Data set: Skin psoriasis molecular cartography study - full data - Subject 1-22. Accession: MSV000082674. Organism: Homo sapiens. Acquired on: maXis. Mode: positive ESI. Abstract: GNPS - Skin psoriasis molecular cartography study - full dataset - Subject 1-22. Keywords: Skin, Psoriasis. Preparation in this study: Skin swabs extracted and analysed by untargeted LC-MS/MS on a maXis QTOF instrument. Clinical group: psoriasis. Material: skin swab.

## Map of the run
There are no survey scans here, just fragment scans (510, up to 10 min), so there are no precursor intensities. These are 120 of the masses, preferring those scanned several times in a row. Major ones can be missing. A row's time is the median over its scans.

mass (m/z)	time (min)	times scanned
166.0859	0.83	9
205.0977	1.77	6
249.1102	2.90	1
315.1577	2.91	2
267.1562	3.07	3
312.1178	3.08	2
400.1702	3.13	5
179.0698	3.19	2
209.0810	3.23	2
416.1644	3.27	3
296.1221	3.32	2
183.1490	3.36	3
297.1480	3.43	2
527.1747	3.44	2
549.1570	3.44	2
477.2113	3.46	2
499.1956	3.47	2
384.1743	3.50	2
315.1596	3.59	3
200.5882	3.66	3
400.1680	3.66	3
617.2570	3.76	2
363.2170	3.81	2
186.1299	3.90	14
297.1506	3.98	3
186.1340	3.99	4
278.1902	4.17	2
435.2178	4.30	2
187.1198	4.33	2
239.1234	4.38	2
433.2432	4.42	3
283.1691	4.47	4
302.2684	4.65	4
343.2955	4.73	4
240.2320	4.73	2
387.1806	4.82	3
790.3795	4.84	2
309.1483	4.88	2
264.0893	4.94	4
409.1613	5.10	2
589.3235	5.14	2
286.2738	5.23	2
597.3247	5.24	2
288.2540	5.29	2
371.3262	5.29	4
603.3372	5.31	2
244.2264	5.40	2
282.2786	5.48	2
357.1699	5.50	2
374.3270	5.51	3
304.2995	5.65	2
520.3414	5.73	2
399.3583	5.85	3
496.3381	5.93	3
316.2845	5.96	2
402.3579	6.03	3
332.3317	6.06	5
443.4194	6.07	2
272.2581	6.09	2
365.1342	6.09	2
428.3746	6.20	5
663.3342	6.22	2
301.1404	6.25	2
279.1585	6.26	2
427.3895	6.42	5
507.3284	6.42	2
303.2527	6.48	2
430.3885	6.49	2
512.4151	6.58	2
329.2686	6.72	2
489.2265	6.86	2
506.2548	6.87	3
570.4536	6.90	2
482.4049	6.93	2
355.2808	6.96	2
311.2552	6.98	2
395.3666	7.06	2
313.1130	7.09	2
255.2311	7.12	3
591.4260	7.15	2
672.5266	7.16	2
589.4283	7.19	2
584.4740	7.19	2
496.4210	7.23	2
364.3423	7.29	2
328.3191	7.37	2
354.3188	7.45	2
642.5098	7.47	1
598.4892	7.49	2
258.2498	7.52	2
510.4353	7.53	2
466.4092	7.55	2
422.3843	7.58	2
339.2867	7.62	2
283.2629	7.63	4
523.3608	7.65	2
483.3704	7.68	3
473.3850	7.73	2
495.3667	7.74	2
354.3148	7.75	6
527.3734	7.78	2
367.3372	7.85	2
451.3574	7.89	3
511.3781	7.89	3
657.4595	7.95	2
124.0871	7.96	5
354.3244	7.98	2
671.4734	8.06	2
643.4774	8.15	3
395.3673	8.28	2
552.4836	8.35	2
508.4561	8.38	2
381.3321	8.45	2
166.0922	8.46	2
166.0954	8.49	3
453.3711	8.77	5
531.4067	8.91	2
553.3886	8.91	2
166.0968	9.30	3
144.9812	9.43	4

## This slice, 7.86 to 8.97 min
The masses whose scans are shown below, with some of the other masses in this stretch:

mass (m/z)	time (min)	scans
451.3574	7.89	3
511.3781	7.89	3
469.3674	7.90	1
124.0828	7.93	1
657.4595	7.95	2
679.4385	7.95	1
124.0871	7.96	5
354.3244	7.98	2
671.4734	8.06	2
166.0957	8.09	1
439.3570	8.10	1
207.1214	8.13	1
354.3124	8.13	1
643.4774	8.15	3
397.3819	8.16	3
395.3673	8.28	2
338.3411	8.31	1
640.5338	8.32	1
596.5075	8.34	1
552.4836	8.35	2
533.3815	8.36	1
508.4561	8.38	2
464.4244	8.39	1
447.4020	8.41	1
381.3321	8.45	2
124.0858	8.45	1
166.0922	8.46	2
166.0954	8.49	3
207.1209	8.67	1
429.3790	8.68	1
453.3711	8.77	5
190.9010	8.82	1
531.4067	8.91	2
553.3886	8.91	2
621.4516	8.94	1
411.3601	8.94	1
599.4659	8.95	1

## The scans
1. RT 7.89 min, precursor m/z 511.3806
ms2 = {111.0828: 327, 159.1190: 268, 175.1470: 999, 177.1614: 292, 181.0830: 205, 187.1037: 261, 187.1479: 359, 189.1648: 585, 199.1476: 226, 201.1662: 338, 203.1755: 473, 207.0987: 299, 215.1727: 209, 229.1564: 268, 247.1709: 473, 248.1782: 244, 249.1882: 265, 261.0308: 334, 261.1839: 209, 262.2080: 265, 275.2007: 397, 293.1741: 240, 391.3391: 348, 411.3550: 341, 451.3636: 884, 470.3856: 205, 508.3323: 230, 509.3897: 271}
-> The ion is C33H51O4+. This scan alone may not settle the call. Some main peaks are unassigned, so the spectrum may be mixed.

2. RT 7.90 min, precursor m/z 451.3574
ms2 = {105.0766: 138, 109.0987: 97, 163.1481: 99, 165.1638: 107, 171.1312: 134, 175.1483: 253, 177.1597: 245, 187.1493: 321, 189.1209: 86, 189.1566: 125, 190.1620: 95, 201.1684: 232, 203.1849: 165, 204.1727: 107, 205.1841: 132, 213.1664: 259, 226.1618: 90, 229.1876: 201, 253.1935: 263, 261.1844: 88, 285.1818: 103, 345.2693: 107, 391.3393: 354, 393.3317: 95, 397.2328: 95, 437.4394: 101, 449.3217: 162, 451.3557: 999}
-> Ion formula probably C31H47O2+.

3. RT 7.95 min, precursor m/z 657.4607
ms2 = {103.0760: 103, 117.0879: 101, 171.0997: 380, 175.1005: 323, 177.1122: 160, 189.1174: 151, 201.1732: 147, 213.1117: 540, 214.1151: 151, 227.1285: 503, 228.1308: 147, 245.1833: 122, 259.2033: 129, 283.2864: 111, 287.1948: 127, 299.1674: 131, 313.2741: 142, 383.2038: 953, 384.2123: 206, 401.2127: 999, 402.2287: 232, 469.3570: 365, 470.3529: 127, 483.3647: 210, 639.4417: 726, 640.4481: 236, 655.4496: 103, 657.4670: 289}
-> The ion is C36H65O10+. This scan alone may not settle the call.

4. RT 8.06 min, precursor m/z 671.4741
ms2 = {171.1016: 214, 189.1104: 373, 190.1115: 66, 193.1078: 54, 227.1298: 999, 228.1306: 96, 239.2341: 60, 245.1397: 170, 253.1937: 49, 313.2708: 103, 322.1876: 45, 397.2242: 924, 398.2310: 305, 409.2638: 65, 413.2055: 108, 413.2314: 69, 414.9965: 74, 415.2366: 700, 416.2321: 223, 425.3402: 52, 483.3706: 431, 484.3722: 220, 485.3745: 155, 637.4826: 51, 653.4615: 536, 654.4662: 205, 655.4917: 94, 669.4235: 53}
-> The ion is C37H67O10+. Estimated probability 0.93. Likely class: Glycerolipids. This scan alone may not settle the call.

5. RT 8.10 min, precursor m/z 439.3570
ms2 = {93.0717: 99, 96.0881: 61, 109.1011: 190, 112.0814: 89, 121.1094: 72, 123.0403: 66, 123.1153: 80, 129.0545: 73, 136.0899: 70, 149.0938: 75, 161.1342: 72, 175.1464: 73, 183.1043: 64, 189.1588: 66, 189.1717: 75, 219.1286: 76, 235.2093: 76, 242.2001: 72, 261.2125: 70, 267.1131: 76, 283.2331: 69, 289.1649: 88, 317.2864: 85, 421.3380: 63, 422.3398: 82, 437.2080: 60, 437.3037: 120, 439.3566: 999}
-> Ion formula probably C30H47O2+.

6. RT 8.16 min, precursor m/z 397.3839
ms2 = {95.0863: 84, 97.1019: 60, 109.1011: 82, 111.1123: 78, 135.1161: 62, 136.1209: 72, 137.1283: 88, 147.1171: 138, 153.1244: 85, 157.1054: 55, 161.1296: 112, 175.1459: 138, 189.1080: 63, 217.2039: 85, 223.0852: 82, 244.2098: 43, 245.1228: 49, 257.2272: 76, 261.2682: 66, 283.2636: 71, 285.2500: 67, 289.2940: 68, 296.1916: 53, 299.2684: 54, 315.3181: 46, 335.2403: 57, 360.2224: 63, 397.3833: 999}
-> Ion formula probably C29H49+. This scan alone may not settle the call.

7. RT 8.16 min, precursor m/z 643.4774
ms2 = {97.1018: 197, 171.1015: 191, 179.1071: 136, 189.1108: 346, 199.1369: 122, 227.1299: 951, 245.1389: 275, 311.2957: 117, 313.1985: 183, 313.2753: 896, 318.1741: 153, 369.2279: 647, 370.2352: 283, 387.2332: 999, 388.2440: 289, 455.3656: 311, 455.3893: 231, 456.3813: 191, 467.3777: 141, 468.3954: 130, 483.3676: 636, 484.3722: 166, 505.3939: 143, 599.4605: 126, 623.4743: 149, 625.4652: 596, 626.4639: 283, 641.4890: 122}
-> The ion is C36H67O9+. Estimated probability 0.98.

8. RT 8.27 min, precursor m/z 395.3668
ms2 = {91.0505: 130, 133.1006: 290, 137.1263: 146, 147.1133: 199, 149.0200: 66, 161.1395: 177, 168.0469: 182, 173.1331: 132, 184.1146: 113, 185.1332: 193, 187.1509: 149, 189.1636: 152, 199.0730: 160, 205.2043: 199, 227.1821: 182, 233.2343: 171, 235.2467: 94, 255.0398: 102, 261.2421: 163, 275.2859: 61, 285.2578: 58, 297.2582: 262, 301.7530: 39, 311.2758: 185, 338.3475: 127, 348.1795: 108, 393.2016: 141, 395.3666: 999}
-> Ion formula probably C29H47+. Some main peaks are unassigned, so the spectrum may be mixed.

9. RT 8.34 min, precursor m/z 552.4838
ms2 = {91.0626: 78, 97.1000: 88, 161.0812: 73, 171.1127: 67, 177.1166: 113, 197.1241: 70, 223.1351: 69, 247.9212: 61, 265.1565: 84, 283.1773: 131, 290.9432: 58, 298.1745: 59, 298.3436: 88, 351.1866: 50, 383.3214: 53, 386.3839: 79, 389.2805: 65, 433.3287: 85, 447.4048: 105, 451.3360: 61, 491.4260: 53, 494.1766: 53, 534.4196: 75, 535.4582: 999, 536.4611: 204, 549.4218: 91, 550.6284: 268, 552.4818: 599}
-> Ion formula probably C30H66NO7+. This scan alone may not settle the call. Estimated probability 0.73.
Structure candidates for C30H62O7 [M+NH4]+, most likely first:
- CCCCCCCCCCCCCCCCCCOCCOCCOCCOCCOCCOCCO 0.27
- not listed 0.73

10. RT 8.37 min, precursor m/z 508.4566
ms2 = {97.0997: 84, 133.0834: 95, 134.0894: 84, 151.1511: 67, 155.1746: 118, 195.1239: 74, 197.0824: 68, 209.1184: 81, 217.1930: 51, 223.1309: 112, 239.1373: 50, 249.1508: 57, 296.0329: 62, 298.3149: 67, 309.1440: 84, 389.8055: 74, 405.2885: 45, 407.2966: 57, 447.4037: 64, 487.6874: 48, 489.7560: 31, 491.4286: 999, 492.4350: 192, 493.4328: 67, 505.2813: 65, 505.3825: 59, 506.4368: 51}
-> [M+NH4]+ of C28H58O6; a weak lead is 2-[2-[2-[2-(2-octadecoxyethoxy)ethoxy]ethoxy]ethoxy]ethanol, CCCCCCCCCCCCCCCCCCOCCOCCOCCOCCOCCO or something close to it. Estimated probability 0.51. Likely class: Organooxygen compounds. This scan alone may not settle the call.
Structure candidates for C28H58O6 [M+NH4]+, most likely first:
- 2-[2-[2-[2-(2-octadecoxyethoxy)ethoxy]ethoxy]ethoxy]ethanol, CCCCCCCCCCCCCCCCCCOCCOCCOCCOCCOCCO 0.40
- not listed 0.60

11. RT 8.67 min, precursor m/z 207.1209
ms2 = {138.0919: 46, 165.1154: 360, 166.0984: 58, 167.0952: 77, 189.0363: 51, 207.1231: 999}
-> Ion formula probably C8H16N4NaO+. This ion alone may not settle the call.

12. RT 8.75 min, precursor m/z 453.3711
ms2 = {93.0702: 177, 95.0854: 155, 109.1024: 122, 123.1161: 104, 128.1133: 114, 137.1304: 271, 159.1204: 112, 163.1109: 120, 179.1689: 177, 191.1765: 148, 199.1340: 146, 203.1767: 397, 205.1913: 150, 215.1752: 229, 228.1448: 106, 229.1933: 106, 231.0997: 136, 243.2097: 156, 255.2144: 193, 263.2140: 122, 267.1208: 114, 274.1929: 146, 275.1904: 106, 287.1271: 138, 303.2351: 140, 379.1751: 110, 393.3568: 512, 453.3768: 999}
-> By mass alone: 95.0854 C7H11+, 93.0702 C7H9+.

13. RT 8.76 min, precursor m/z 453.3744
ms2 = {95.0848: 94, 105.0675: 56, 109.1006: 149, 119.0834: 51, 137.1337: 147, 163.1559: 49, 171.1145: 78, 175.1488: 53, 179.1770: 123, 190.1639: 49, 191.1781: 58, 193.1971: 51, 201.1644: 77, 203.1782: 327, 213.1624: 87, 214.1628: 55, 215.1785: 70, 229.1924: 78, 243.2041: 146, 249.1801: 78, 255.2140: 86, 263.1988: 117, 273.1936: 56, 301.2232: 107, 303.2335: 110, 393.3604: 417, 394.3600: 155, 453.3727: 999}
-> Ion formula probably C31H49O2+.

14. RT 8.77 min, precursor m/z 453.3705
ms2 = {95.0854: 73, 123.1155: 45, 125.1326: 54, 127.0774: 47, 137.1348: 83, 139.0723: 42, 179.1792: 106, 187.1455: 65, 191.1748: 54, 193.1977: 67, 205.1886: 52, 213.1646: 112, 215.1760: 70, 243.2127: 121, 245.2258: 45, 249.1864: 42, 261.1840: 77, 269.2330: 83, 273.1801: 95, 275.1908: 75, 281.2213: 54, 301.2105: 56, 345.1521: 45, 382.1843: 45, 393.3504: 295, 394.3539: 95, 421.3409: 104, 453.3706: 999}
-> The ion is C31H49O2+. This scan alone may not settle the call.

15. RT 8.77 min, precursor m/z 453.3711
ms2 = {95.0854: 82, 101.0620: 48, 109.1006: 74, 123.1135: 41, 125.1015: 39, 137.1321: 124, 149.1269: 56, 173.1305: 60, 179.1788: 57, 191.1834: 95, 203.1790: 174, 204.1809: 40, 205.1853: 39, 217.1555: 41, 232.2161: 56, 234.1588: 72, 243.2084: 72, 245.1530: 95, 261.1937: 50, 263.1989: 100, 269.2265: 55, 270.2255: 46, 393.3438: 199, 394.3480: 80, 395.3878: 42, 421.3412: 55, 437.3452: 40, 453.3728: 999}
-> Ion formula probably C31H49O2+.

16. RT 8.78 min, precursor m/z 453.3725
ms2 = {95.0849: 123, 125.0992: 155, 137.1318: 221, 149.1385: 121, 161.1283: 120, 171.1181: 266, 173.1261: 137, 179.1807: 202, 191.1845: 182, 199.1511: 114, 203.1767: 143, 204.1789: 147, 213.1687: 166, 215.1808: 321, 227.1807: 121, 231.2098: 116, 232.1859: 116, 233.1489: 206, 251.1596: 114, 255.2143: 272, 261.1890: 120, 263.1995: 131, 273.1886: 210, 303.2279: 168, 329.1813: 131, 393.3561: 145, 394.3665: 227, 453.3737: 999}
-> Ion formula probably C31H49O2+. Some main peaks are unassigned, so the spectrum may be mixed.

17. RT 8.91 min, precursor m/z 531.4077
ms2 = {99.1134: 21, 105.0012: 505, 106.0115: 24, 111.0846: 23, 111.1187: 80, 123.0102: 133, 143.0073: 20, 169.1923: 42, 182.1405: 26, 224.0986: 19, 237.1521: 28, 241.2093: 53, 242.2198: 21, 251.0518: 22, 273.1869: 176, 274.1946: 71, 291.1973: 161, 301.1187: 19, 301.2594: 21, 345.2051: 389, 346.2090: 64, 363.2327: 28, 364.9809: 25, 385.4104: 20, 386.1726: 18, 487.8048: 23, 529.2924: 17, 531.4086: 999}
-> [M+H]+ of C30H58O5S; a weak lead is CCCCCCCCCCCCOC(=O)CCSCCC(=O)OCCCCCCC(O)CCCCC or something close to it. This scan alone may not settle the call. Estimated probability 0.69.
Structure candidates for C30H58O5S [M+H]+, most likely first:
- CCCCCCCCCCCCOC(=O)CCSCCC(=O)OCCCCCCC(O)CCCCC 0.39
- Didodecyl 3,3'-sulphinylbispropionate, CCCCCCCCCCCCOC(=O)CC[S+]([O-])CCC(=O)OCCCCCCCCCCCC 0.14
- not listed 0.47

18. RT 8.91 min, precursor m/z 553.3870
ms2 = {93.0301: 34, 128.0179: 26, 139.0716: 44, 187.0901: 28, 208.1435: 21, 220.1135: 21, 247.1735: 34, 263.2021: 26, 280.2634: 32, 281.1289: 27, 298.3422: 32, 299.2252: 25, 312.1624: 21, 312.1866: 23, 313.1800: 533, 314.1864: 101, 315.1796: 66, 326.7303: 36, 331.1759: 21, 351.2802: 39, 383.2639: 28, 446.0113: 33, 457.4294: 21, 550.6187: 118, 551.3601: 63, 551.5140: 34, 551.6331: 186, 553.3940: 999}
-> Comes out with scan 17, and together they fit one molecule, C30H58O5S, as [M+H]+ there and [M+Na]+ here. Likely CCCCCCCCCCCCOC(=O)CCSCCC(=O)OCCCCCCC(O)CCCCC or a close isomer (C30H58O5S, [M+Na]+). Estimated probability 0.90. Likely class: Carboxylic acids and derivatives. This ion alone may not settle the call.

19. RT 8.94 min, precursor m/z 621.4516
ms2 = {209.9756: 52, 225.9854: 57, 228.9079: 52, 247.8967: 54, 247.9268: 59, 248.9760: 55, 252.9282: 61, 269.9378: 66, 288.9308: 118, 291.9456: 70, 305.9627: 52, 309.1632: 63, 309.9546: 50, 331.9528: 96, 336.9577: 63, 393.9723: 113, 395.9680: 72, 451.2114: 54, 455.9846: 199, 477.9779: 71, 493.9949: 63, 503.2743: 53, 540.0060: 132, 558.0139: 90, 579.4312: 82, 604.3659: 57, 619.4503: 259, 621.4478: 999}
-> Ion formula probably C38H62NaO5+. This ion alone may not settle the call.

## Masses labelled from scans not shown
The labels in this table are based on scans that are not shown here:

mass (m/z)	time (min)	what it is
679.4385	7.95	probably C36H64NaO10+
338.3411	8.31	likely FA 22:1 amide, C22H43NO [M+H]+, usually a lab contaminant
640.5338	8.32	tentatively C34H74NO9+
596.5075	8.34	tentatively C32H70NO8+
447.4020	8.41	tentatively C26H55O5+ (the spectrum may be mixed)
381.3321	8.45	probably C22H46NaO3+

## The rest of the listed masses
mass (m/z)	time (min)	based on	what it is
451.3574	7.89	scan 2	tentatively C31H47O2+
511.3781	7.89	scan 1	probably C33H51O4+ (the spectrum may be mixed)
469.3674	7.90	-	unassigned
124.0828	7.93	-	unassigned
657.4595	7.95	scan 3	probably C36H65O10+
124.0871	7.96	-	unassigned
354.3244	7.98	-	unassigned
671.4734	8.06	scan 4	probably C37H67O10+
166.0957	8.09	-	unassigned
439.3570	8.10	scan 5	tentatively C30H47O2+
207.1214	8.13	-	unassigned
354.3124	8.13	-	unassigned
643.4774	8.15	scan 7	C36H67O9+
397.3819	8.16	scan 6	tentatively C29H49+
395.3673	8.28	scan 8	tentatively C29H47+ (the spectrum may be mixed)
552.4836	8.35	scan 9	tentatively C30H66NO7+
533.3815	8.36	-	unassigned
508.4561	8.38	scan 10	tentatively 2-[2-[2-[2-(2-octadecoxyethoxy)ethoxy]ethoxy]ethoxy]ethanol or an isomer, C28H58O6 [M+NH4]+, usually a lab contaminant
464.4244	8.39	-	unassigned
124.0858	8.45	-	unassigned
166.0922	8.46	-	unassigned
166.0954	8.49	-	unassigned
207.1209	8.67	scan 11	tentatively C8H16N4NaO+
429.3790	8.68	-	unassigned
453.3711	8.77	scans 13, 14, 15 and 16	tentatively C31H49O2+
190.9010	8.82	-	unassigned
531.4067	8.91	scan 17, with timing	probably [M+H]+ of the molecule that gives 553.3886 (likely CCCCCCCCCCCCOC(=O)CCSCCC(=O)OCCCCCCC(O)CCCCC or an isomer), usually a lab contaminant
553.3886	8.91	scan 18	likely CCCCCCCCCCCCOC(=O)CCSCCC(=O)OCCCCCCC(O)CCCCC or an isomer, C30H58O5S [M+Na]+, usually a lab contaminant
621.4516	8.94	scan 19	tentatively C38H62NaO5+
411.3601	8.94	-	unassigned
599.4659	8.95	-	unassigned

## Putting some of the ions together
- At 8.91 min, 2 masses probably come from one molecule, likely CCCCCCCCCCCCOC(=O)CCSCCC(=O)OCCCCCCC(O)CCCCC or an isomer (C30H58O5S), usually a lab contaminant: 553.3886 [M+Na]+ and 531.4067 [M+H]+.